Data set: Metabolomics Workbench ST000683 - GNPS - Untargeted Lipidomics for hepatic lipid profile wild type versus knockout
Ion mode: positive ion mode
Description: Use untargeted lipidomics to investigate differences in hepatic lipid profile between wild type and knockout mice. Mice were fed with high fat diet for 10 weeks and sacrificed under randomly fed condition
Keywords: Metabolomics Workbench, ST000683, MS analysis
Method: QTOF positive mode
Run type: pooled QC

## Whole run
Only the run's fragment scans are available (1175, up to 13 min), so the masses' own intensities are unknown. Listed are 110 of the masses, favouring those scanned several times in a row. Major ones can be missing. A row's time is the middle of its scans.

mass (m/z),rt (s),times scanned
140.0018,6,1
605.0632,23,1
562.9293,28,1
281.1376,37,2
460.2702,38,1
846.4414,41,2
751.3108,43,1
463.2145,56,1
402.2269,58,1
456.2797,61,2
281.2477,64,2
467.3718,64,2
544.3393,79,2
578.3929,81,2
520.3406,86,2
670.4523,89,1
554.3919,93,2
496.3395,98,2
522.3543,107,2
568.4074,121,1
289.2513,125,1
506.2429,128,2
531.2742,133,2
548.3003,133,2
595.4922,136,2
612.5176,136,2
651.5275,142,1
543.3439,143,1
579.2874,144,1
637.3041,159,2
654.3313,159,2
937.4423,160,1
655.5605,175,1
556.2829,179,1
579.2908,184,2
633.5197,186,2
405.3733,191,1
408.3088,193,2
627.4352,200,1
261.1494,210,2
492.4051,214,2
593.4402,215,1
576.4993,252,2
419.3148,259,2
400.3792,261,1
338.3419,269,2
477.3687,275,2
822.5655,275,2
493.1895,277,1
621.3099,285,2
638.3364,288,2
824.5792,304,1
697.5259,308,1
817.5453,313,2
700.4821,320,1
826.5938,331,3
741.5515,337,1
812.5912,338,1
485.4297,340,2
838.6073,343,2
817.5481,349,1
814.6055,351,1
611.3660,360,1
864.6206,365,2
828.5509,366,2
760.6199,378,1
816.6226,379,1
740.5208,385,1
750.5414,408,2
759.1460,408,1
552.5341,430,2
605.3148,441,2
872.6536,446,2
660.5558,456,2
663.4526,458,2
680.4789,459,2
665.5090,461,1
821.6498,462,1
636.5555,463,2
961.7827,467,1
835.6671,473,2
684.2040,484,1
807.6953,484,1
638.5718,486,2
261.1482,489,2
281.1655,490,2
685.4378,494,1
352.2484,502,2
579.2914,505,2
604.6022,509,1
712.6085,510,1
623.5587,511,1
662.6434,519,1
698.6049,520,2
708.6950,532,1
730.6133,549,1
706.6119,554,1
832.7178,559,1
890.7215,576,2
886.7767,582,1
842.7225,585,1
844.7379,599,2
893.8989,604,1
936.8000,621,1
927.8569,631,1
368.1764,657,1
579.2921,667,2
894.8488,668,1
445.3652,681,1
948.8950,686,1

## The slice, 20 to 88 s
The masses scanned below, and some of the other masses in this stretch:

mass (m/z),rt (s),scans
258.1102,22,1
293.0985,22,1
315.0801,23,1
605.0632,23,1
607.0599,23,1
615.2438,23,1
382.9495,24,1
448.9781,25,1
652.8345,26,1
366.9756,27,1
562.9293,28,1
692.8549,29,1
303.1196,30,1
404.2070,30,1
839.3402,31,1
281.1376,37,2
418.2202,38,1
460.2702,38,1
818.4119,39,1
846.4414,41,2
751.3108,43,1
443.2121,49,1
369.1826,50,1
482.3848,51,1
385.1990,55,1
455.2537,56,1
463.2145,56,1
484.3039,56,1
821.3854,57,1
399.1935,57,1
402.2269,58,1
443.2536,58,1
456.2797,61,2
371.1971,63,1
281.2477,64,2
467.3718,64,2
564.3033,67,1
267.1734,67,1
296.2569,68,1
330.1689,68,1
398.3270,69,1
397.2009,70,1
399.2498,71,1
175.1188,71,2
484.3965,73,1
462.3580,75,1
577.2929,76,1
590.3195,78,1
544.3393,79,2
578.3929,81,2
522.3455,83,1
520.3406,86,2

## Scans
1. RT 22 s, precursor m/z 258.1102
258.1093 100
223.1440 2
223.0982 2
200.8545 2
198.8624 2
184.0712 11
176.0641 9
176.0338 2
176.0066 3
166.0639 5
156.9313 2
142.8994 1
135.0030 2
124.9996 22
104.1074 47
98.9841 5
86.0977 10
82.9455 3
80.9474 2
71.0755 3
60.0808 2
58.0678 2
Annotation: Ion formula C8H21NO6P+; adduct and structure open. This scan alone may not settle the call. Confidence 0.97.

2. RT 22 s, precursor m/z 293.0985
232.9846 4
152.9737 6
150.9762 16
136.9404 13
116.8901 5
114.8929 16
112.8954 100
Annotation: Likely inorganic or metal-containing ion. Confidence 0.80.

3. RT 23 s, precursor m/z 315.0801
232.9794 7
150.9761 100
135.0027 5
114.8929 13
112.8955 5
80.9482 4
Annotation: Tentative composition C10H16N2NaO8+. This ion alone may not settle the call.

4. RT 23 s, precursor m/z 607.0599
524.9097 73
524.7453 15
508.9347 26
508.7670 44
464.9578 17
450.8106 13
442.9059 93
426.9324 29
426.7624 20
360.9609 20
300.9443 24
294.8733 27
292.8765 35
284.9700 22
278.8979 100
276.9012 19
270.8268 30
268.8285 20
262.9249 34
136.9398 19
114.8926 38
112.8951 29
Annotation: Likely inorganic or metal-containing ion. Confidence 0.80.

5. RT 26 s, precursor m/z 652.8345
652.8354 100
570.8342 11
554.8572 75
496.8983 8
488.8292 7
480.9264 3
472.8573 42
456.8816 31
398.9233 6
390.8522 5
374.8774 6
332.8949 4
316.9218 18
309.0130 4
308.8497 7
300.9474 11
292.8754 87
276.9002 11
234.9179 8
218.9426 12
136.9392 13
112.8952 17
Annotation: Likely inorganic or metal-containing ion. Confidence 0.80.

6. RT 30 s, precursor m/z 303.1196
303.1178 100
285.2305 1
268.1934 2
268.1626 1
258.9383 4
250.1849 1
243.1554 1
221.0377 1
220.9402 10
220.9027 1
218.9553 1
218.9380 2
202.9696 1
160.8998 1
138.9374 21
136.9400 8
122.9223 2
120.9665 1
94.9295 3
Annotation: Ion formula C15H20NaO5+; adduct and structure open. This ion alone may not settle the call.

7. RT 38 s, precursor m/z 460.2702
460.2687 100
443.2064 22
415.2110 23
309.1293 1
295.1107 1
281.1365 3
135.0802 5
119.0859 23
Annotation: Mass differences fit C2H7N to 415.2110. Assigned product ions: 415.2110 C24H31O6+, 119.0859 C9H11+. Tentative composition C26H38NO6+. Confidence 0.59.

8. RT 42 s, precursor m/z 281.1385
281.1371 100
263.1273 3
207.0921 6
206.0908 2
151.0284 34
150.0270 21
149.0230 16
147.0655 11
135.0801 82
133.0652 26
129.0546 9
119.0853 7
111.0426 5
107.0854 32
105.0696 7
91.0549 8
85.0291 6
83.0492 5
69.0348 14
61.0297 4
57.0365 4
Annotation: Mass differences fit C6H10O4 to 135.0801. Assigned ions: 135.0801 C9H11O+, 107.0854 C8H11+. Likely formula C15H20O5 ([M+H]+, ion C15H21O5+). Confidence 0.75.

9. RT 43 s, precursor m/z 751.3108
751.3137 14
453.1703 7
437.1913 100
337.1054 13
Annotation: Formula candidates: C44H47O11+ 0.33.

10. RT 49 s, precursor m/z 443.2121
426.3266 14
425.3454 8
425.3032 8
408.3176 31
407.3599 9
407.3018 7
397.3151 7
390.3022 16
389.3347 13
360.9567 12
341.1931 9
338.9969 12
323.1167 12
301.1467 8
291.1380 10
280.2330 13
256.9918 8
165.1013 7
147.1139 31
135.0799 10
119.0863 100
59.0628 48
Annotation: By mass alone: 119.0863 C9H11+.

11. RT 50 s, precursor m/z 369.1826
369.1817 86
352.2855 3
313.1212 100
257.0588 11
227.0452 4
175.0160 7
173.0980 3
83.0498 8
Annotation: Mass differences fit C4H8 to 313.1212. Formula candidates: C19H30O5P+ 0.61; C24H26NaO2+ 0.11. The first would be C19H29O5P as [M+H]+. Under C19H30O5P+: assigned ions: 313.1212 C15H22O5P+, 257.0588 C11H14O5P+, 175.0160 C6H8O4P+, 83.0498 C5H7O+.

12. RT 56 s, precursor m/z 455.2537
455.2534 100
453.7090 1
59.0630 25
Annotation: Ion formula C26H35N2O5+; adduct and structure open. This ion alone may not settle the call.

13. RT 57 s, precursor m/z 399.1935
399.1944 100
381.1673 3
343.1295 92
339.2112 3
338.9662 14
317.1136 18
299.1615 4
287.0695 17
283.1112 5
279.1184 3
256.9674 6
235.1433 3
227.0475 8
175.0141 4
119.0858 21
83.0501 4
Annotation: Mass differences fit C4H8 to 343.1295. By mass alone: 119.0858 C9H11+.

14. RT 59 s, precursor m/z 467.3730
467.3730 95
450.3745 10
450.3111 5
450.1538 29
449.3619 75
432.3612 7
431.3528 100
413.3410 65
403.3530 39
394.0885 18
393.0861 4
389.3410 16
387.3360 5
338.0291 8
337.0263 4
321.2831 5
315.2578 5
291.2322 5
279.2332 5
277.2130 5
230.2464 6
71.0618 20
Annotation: Mass differences fit H2O to 449.3619, 2 H2O to 431.3528, 3 H2O to 413.3410. Tentative composition C28H51O5+. This spectrum alone may not be enough to confirm it. Confidence 0.53.

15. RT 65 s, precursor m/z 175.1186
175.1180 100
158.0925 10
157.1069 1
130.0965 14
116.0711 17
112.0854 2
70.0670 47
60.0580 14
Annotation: Neutral losses: H3N (ammonia) to 158.0925. [M+H]+ of Arginine (C6H14N4O2); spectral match. C(CCC(N)C(=O)O)NC(=N)N

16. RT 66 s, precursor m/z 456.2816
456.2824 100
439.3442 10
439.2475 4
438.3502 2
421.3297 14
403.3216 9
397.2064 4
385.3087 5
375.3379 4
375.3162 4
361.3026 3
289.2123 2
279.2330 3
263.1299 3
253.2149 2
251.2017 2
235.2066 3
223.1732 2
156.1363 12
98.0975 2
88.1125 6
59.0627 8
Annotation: Mass differences fit C3H9N to 397.2064. By mass alone: 88.1125 C5H14N+.

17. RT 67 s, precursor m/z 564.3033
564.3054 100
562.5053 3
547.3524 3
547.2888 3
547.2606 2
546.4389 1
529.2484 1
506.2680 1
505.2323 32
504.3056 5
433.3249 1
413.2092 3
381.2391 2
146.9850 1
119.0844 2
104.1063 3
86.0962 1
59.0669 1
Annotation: Mass differences fit C3H9N to 505.2323. Fragments: 505.2323 C25H39NaO7P+, 104.1063 C5H14NO+. Tentatively the lipid LPC 20:5 (C28H48NO7P, [M+Na]+). Confidence 0.60.

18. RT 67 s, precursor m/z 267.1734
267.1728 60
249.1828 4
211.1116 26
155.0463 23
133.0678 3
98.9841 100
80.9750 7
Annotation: Mass differences fit C4H8 to 211.1116. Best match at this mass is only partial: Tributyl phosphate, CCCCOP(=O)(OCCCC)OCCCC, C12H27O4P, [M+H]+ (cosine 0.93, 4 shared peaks).

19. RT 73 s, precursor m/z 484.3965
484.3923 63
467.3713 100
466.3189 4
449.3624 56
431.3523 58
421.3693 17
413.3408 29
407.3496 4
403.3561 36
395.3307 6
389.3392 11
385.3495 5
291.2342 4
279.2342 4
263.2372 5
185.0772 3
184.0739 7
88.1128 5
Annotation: Mass differences fit NH3 to 467.3713. Formula candidates: C28H54NO5+ 0.75. Under C28H54NO5+: assigned product ions: 467.3713 C28H51O5+, 431.3523 C28H47O3+.

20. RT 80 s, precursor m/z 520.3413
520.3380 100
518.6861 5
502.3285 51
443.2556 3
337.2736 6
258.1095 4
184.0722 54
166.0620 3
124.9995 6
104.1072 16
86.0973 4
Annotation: Fragment formulas: 502.3285 C26H49NO6P+, 184.0722 C5H15NO4P+, 124.9995 C2H6O4P+, 104.1072 C5H14NO+. Fragments are those of a lysophosphatidylcholine. Mass fits LPC 18:2, C26H50NO7P, as [M+H]+.

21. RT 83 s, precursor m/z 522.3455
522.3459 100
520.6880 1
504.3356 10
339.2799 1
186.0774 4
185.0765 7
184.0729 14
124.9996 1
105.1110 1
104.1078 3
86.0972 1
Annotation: Mass differences fit H2O to 504.3356. Tentative composition C26H51NO7P+. The selected precursor is its M+2 isotope peak.

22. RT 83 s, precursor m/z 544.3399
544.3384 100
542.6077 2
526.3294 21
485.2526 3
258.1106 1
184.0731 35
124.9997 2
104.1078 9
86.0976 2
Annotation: Assigned product ions: 526.3294 C28H49NO6P+, 184.0731 C5H15NO4P+. Lipid: LPC 20:4 (C28H50NO7P, [M+H]+). The chain is known only by its carbons and double bonds.

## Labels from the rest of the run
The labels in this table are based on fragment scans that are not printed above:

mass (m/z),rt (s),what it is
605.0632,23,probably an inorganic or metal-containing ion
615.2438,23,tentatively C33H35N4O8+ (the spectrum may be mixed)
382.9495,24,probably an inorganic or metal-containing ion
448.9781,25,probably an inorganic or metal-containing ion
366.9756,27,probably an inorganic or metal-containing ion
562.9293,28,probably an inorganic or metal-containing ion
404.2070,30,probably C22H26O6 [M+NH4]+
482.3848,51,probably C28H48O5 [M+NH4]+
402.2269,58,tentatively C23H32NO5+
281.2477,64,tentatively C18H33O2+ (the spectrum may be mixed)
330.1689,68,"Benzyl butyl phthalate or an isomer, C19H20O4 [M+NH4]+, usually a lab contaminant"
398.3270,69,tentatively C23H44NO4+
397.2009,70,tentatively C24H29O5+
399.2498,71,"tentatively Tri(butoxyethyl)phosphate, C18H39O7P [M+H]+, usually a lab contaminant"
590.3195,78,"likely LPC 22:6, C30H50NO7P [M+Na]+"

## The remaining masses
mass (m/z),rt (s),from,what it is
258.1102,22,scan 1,probably C8H21NO6P+
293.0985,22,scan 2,probably an inorganic or metal-containing ion
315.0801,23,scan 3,tentatively C10H16N2NaO8+
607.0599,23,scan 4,probably an inorganic or metal-containing ion
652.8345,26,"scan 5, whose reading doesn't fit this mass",unknown
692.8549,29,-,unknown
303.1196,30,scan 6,probably C15H20NaO5+
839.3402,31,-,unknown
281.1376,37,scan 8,probably C15H20O5 [M+H]+
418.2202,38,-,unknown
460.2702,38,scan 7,tentatively C26H38NO6+
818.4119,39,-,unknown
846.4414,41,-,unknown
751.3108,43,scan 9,unknown
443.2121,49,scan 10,unknown
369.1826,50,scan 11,unknown
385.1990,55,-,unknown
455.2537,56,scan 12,probably C26H35N2O5+
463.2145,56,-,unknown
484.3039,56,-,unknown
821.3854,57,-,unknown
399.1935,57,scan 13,unknown
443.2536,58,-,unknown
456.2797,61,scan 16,unknown
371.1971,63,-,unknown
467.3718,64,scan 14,tentatively C28H51O5+
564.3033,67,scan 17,"tentatively LPC 20:5, C28H48NO7P [M+Na]+"
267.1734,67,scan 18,unknown
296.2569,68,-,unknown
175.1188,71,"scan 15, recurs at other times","putatively Arginine, C6H14N4O2 [M+H]+ (perhaps background, or a peak's tail)"
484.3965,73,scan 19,unknown
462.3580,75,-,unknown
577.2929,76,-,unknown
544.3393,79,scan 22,"LPC 20:4, C28H50NO7P [M+H]+"
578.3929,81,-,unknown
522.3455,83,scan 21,perhaps an isotope peak of C26H51NO7P+
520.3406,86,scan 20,"LPC 18:2, C26H50NO7P [M+H]+"